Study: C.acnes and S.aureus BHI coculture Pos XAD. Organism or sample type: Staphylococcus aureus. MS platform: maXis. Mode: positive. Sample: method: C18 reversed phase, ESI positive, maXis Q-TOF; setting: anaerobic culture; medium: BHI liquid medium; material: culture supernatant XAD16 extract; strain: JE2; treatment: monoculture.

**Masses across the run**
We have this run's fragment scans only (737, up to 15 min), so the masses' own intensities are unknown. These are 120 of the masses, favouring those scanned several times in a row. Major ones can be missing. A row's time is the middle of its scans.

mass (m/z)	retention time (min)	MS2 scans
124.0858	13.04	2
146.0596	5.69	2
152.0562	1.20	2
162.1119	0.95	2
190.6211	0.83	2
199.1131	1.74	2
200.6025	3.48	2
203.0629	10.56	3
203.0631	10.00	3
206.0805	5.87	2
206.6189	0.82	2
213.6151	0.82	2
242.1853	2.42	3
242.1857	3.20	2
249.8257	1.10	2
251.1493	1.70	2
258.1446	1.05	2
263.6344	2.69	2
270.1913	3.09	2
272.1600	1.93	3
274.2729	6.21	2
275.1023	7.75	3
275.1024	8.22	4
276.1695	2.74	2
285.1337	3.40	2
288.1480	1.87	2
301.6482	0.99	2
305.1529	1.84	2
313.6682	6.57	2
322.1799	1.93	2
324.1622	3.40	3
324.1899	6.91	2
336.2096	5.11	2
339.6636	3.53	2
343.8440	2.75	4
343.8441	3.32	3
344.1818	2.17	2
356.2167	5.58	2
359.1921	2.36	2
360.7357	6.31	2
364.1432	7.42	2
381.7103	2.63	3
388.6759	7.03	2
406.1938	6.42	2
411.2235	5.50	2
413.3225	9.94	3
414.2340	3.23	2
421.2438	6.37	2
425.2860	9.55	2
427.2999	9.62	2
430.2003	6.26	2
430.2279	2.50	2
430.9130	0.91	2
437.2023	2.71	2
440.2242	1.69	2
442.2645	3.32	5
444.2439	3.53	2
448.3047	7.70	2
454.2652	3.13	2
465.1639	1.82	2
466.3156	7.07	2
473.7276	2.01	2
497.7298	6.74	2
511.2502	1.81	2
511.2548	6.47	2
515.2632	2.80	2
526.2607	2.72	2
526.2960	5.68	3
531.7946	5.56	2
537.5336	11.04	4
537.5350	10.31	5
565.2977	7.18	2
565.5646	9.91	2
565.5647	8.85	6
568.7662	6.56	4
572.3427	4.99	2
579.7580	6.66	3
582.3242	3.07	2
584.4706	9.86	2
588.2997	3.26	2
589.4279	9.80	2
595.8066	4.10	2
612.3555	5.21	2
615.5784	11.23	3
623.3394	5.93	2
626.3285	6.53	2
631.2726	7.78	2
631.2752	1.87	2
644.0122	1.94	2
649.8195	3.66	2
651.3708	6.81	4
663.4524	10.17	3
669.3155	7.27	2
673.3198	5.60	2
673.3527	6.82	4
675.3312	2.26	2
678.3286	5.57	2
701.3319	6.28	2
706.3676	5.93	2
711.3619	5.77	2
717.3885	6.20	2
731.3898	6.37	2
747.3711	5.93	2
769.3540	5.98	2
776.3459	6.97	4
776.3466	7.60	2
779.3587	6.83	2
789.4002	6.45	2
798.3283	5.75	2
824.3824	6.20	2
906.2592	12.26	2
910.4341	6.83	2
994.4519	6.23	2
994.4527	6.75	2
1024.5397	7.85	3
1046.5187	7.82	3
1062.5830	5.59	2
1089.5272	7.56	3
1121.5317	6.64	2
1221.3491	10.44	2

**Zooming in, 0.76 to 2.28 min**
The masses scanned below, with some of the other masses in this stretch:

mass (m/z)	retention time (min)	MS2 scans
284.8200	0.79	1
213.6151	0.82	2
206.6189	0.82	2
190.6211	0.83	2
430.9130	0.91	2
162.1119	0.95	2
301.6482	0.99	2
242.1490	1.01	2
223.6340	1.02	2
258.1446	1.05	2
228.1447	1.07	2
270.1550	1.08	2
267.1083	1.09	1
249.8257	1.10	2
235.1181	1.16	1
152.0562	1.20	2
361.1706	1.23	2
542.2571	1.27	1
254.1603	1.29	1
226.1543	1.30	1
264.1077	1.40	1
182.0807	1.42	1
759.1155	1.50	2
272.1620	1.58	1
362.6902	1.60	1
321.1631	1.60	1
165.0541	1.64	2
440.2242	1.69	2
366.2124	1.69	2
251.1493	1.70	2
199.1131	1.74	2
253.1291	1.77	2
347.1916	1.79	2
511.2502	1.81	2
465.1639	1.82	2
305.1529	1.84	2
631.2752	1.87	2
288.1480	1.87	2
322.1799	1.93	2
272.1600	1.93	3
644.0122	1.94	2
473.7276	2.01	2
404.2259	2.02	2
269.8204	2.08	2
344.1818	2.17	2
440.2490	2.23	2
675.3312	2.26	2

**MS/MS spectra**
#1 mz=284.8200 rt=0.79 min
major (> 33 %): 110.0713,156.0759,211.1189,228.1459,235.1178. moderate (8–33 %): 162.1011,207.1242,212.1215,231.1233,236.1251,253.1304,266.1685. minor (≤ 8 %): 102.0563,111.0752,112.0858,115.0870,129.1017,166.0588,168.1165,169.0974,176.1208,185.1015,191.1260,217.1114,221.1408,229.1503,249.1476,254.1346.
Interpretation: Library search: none. No formula scored well.

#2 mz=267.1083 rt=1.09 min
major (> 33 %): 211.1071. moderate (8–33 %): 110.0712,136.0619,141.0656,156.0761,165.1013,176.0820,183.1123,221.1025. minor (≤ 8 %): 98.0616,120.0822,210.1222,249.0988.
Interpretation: Ion C11H15N4O4+, likely [M+H]+ of C11H14N4O4; structure open. Likely class: Carboxylic acids and derivatives.
Candidates for C11H14N4O4 [M+H]+, with the chance of each: O=C1CCC(C(=O)NC(Cc2cnc[nH]2)C(=O)O)N1, p=22%; other, p=78%
Peak assignments: 221.1025 C10H13N4O2+ (CH2O2 lost); 211.1071 C10H15N2O3+ (CN2O lost); 183.1123 C9H15N2O2+ (C2N2O2 lost); 176.0820 C9H10N3O+ (C2H5NO3 lost); 165.1013 C9H13N2O+ (C2H2N2O3 lost); 156.0761 C6H10N3O2+ (C5H5NO2 lost); 141.0656 C6H9N2O2+ (C5H6N2O2 lost); 136.0619 C7H8N2O+•; 110.0712 C5H8N3+ (C6H7NO4 lost)

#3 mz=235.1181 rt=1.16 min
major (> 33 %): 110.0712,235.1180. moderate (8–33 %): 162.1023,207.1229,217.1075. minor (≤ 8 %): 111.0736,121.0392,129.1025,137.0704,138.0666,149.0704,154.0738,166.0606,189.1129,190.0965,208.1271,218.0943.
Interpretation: The ion is C11H15N4O2+. Likely class: Carboxylic acids and derivatives.
Peak assignments: 235.1180 precursor; 217.1075 C11H13N4O+ (H2O lost); 207.1229 C10H15N4O+ (CO lost); 166.0606 C7H8N3O2+ (C4H7N lost); 162.1023 C9H12N3+ (C2H3NO2 lost); 110.0712 C5H8N3+ (C6H7NO2 lost)

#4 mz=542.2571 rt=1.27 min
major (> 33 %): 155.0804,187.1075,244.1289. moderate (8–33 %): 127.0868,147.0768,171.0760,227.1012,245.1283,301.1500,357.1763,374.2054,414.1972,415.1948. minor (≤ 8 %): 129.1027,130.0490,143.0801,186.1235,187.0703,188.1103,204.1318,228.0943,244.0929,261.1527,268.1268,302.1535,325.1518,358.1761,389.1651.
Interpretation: Ion C22H36N7O9+; neutral C22H35N7O9, RDBE 9; structure open.
Peak assignments: 414.1972 C17H28N5O7+ (C5H8N2O2 lost); 358.1761 C19H24N3O4+ (C3H12N4O5 lost); 357.1763 C15H25N4O6+ (C7H11N3O3 lost); 325.1518 C19H21N2O3+; 245.1283 C14H17N2O2+; 227.1012 C10H15N2O4+; 187.1075 C8H15N2O3+; 171.0760 C7H11N2O3+; 155.0804 C7H11N2O2+; 147.0768 C5H11N2O3+; 143.0801 C6H11N2O2+; 130.0490 C5H8NO3+; 129.1027 C6H13N2O+; 127.0868 C6H11N2O+

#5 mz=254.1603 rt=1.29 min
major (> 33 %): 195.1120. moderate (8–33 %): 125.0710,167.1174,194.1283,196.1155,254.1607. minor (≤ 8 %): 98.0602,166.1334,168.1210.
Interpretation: [M+H]+ of C11H19N5O2; a weak lead is Verpacamide A, NC(N)=NCCCC1NC(=O)C2CCCN2C1=O or something close to it.
Peak assignments: 254.1607 precursor; 195.1120 C10H15N2O2+ (CH5N3 lost); 194.1283 C10H16N3O+ (CH4N2O lost); 167.1174 C9H15N2O+ (C2H5N3O lost); 125.0710 C6H9N2O+ (C5H11N3O lost); 98.0602 C5H8NO+ (C6H12N4O lost)

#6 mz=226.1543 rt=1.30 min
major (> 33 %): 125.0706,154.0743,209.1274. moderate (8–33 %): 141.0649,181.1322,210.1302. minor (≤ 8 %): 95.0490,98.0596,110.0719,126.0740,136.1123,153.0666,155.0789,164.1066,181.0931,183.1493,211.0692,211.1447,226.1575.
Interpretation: Ion C11H20N3O2+, likely [M+H]+ of C11H19N3O2; structure open. Likely class: Carboxylic acids and derivatives.
Candidates for C11H19N3O2 [M+H]+, with the chance of each: NCCCCC1NC(=O)C2CCCN2C1=O, p=39%; other, p=61%
Peak assignments: 209.1274 C11H17N2O2+ (NH3 lost); 181.1322 C10H17N2O+ (CH3NO lost); 141.0649 C6H9N2O2+ (C5H11N lost); 125.0706 C6H9N2O+ (C5H11NO lost)

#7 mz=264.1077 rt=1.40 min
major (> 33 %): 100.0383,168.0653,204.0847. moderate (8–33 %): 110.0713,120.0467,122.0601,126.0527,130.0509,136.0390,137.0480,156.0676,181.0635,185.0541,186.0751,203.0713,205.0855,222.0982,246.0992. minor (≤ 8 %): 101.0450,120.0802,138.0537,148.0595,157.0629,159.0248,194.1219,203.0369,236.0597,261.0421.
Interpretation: Best ion formula, uncertain: C10H18NO7+. This scan alone may not settle the call.
Peak assignments: 204.0847 C8H14NO5+ (C2H4O2 lost); 186.0751 C8H12NO4+ (C2H6O3 lost); 168.0653 C8H10NO3+; 148.0595 C5H10NO4+ (C5H8O3 lost); 138.0537 C7H8NO2+; 136.0390 C7H6NO2+; 122.0601 C7H8NO+; 120.0802 C8H10N+; 100.0383 C4H6NO2+ (C6H12O5 lost)

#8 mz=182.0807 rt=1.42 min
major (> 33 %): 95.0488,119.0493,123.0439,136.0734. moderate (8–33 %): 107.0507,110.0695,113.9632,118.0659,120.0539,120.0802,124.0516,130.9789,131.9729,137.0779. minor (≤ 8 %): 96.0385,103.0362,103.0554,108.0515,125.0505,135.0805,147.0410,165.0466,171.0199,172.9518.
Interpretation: Best ion formula, uncertain: C9H12NO3+. The call may need more than this one scan.
Peak assignments: 124.0516 C7H8O2+•; 123.0439 C7H7O2+ (C2H5NO lost); 120.0802 C8H10N+ (CH2O3 lost); 119.0493 C8H7O+ (CH5NO2 lost); 95.0488 C6H7O+ (C3H5NO2 lost)

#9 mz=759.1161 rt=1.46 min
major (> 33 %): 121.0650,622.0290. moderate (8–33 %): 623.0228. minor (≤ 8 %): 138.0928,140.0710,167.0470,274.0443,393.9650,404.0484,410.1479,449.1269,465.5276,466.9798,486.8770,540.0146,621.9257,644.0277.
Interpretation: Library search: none. No formula scored well. Small ions: 140.0710 C7H10NO2+, 121.0650 C8H9O+.

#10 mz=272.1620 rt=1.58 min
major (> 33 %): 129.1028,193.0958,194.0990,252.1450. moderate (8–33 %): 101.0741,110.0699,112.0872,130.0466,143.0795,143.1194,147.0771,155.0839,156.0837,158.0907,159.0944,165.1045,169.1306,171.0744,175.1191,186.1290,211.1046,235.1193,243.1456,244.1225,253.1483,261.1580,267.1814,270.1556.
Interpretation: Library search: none. No formula scored well. Neutral losses: C5H7NO3 to 143.1194. Small ions: 129.1028 C6H13N2O+.

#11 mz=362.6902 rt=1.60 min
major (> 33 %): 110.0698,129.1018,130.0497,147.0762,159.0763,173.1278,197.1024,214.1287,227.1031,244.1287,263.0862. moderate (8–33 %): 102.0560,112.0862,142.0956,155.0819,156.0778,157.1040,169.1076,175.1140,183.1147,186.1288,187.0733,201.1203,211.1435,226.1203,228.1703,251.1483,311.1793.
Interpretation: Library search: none. No formula scored well. Small ions: 130.0497 C5H8NO3+, 112.0862 C5H10N3+.

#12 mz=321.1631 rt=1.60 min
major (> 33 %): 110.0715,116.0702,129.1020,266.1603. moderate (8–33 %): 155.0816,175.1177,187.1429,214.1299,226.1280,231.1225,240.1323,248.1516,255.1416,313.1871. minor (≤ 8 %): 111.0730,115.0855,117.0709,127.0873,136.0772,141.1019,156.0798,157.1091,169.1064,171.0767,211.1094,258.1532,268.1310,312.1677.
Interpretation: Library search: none. No formula scored well. Small ions: 156.0798 C11H10N+, 116.0702 C5H10NO2+, 115.0855 C5H11N2O+.

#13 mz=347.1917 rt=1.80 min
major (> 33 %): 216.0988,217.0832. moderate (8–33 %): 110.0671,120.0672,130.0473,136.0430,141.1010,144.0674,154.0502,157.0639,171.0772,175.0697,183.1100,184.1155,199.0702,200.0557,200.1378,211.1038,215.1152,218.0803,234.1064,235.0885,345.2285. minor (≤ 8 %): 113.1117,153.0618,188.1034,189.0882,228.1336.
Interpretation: Ion C14H27N4O6+, likely [M+H]+ of C14H26N4O6; structure open. Likely class: Polypeptides.
Candidates for C14H26N4O6 [M+H]+, with the chance of each: Ile-Asn-Thr, CCC(C)C(N)C(=O)NC(CC(N)=O)C(=O)NC(C(=O)O)C(C)O, p=9%; Leu-Asn-Thr, CC(C)CC(N)C(=O)NC(CC(N)=O)C(=O)NC(C(=O)O)C(C)O, p=8%; other, p=83%
Peak assignments: 234.1064 C8H16N3O5+ (C6H11NO lost); 228.1336 C10H18N3O3+ (C4H9NO3 lost); 218.0803 C12H12NO3+; 217.0832 C11H11N3O2+•; 211.1038 C5H15N4O5+ (C9H12O lost); 200.1378 C9H18N3O2+ (C5H9NO4 lost); 200.0557 C8H10NO5+ (C6H17N3O lost); 199.0702 C8H11N2O4+ (C6H16N2O2 lost); 175.0697 C6H11N2O4+ (C8H16N2O2 lost); 157.0639 C11H9O+; 154.0502 C7H8NO3+ (C7H19N3O3 lost); 141.1010 C7H13N2O+; 120.0672 C7H8N2+•

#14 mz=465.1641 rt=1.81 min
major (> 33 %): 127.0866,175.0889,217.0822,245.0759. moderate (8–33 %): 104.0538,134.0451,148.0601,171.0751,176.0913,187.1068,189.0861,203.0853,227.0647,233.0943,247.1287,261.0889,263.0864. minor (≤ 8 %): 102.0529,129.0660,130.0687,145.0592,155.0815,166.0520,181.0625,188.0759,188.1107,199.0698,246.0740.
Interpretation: Ion C17H29N4O9S+, likely [M+H]+ of C17H28N4O9S; structure open. Likely class: Polypeptides.
Candidates for C17H28N4O9S [M+H]+, with the chance of each: CSCCC(NC(=O)C(C)N)C(=O)NC(CCC(=O)O)C(=O)NC(CC(=O)O)C(=O)O (in silico), p=22%; other, p=78%
Peak assignments: 263.0864 C9H15N2O7+; 261.0889 C10H17N2O4S+; 247.1287 C10H19N2O5+; 245.0759 C9H13N2O6+; 227.0647 C9H11N2O5+; 217.0822 C8H13N2O5+; 199.0698 C8H11N2O4+; 189.0861 C7H13N2O4+; 187.1068 C8H15N2O3+; 175.0889 C7H15N2OS+; 171.0751 C7H11N2O3+; 155.0815 C7H11N2O2+; 148.0601 C5H10NO4+; 134.0451 C4H8NO4+; 127.0866 C6H11N2O+

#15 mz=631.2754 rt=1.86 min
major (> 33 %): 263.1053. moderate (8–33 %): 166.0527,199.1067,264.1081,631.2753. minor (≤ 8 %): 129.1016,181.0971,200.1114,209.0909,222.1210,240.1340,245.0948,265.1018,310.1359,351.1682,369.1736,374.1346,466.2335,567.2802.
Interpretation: Ion C26H43N6O10S+, likely [M+H]+ of C26H42N6O10S; structure open. Likely class: Polypeptides.
Candidates for C26H42N6O10S [M+H]+, with the chance of each: CS(=O)CCC(NC(=O)C1CCCN1C(=O)C(CCC(=O)O)NC(=O)C(CCCCN)NC(=O)C1CCC(=O)N1)C(=O)O (in silico), p=23%; other, p=77%
Peak assignments: 631.2753 precursor; 240.1340 C11H18N3O3+; 209.0909 C10H13N2O3+; 199.1067 C9H15N2O3+; 166.0527 C5H12NO3S+; 129.1016 C6H13N2O+

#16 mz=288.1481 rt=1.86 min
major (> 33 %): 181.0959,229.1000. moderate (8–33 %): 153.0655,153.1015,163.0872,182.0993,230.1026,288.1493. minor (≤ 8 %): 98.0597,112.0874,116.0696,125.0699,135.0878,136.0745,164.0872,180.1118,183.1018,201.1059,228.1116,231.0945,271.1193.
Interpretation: Ion C11H22N5O2S+, likely [M+H]+ of C11H21N5O2S; structure open.
Candidates for C11H21N5O2S [M+H]+, with the chance of each: CSCCC1NC(=O)C(CCCNC(=N)N)NC1=O (in silico), p=20%; other, p=80%
Peak assignments: 288.1493 precursor; 229.1000 C10H17N2O2S+ (CH5N3 lost); 201.1059 C9H17N2OS+ (C2H5N3O lost); 181.0959 C9H13N2O2+ (C2H9N3S lost); 153.1015 C8H13N2O+ (C3H9N3OS lost); 153.0655 C7H9N2O2+ (C4H13N3S lost); 125.0699 C6H9N2O+ (C5H13N3OS lost); 98.0597 C5H8NO+ (C6H14N4OS lost)

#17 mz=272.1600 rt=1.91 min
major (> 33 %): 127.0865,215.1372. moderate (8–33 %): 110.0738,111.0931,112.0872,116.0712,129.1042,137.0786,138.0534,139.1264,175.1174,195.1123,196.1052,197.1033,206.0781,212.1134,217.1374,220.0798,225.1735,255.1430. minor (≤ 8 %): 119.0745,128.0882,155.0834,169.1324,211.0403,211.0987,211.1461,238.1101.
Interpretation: Ion C12H22N3O4+, likely [M+H]+ of C12H21N3O4; structure open.
Candidates for C12H21N3O4 [M+H]+, with the chance of each: Gly-Pro-Val, CC(C)C(NC(=O)C1CCCN1C(=O)CN)C(=O)O, p=19%; other, p=81%
Peak assignments: 215.1372 C10H19N2O3+ (C2H3NO lost); 195.1123 C10H15N2O2+ (C2H7NO2 lost); 169.1324 C9H17N2O+ (C3H5NO3 lost); 127.0865 C6H11N2O+ (C6H11NO3 lost); 116.0712 C5H10NO2+ (C7H12N2O2 lost); 112.0872 C5H10N3+ (C7H12O4 lost)

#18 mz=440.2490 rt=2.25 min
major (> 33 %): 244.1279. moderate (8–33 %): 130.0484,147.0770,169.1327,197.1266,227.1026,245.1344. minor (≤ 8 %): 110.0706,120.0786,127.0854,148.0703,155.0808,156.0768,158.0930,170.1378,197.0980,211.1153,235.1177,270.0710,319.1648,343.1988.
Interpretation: Ion C20H34N5O6+, likely [M+H]+ of C20H33N5O6; structure open. Likely class: Polypeptides.
Candidates for C20H33N5O6 [M+H]+, with the chance of each: CC(C)C(NC(=O)C1CCCN1)C(=O)N1CCCC1C(=O)NC(CCC(N)=O)C(=O)O (in silico), p=24%; other, p=76%
Peak assignments: 244.1279 C10H18N3O4+ (C10H16N2O2 lost); 227.1026 C10H15N2O4+; 169.1327 C9H17N2O+; 156.0768 C6H10N3O2+; 155.0808 C7H11N2O2+; 110.0706 C5H8N3+

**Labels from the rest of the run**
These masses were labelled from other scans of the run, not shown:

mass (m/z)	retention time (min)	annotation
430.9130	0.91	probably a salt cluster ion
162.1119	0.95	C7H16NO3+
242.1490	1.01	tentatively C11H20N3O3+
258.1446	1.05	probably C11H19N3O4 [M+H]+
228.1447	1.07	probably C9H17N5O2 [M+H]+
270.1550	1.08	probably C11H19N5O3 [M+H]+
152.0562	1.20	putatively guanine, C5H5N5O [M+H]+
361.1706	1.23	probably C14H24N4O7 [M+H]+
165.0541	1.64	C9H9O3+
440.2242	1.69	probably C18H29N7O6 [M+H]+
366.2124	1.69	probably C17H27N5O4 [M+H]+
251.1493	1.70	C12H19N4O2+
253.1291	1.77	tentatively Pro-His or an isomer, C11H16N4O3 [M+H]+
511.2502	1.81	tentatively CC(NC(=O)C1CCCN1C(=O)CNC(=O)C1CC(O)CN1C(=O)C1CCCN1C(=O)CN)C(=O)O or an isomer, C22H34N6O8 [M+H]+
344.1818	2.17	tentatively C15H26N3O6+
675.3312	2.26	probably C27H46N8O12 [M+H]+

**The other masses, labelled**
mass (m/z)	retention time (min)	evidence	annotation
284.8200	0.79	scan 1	unknown
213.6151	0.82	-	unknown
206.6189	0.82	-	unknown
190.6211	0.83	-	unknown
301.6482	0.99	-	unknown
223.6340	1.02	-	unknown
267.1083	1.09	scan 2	probably C11H14N4O4 [M+H]+
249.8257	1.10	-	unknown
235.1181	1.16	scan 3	C11H15N4O2+
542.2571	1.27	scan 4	C22H36N7O9+
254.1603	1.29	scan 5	tentatively Verpacamide A or an isomer, C11H19N5O2 [M+H]+
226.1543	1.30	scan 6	probably C11H19N3O2 [M+H]+
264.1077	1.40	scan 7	tentatively C10H18NO7+
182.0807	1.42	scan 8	tentatively C9H12NO3+
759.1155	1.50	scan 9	unknown
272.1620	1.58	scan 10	unknown
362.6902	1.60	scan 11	unknown
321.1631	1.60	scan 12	unknown
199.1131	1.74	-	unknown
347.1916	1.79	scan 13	probably C14H26N4O6 [M+H]+
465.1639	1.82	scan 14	probably C17H28N4O9S [M+H]+
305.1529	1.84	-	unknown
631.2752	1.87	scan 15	probably C26H42N6O10S [M+H]+
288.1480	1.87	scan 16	probably C11H21N5O2S [M+H]+
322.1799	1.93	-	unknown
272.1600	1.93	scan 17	probably C12H21N3O4 [M+H]+
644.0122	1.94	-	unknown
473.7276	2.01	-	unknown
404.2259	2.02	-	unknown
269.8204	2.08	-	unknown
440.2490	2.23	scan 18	probably C20H33N5O6 [M+H]+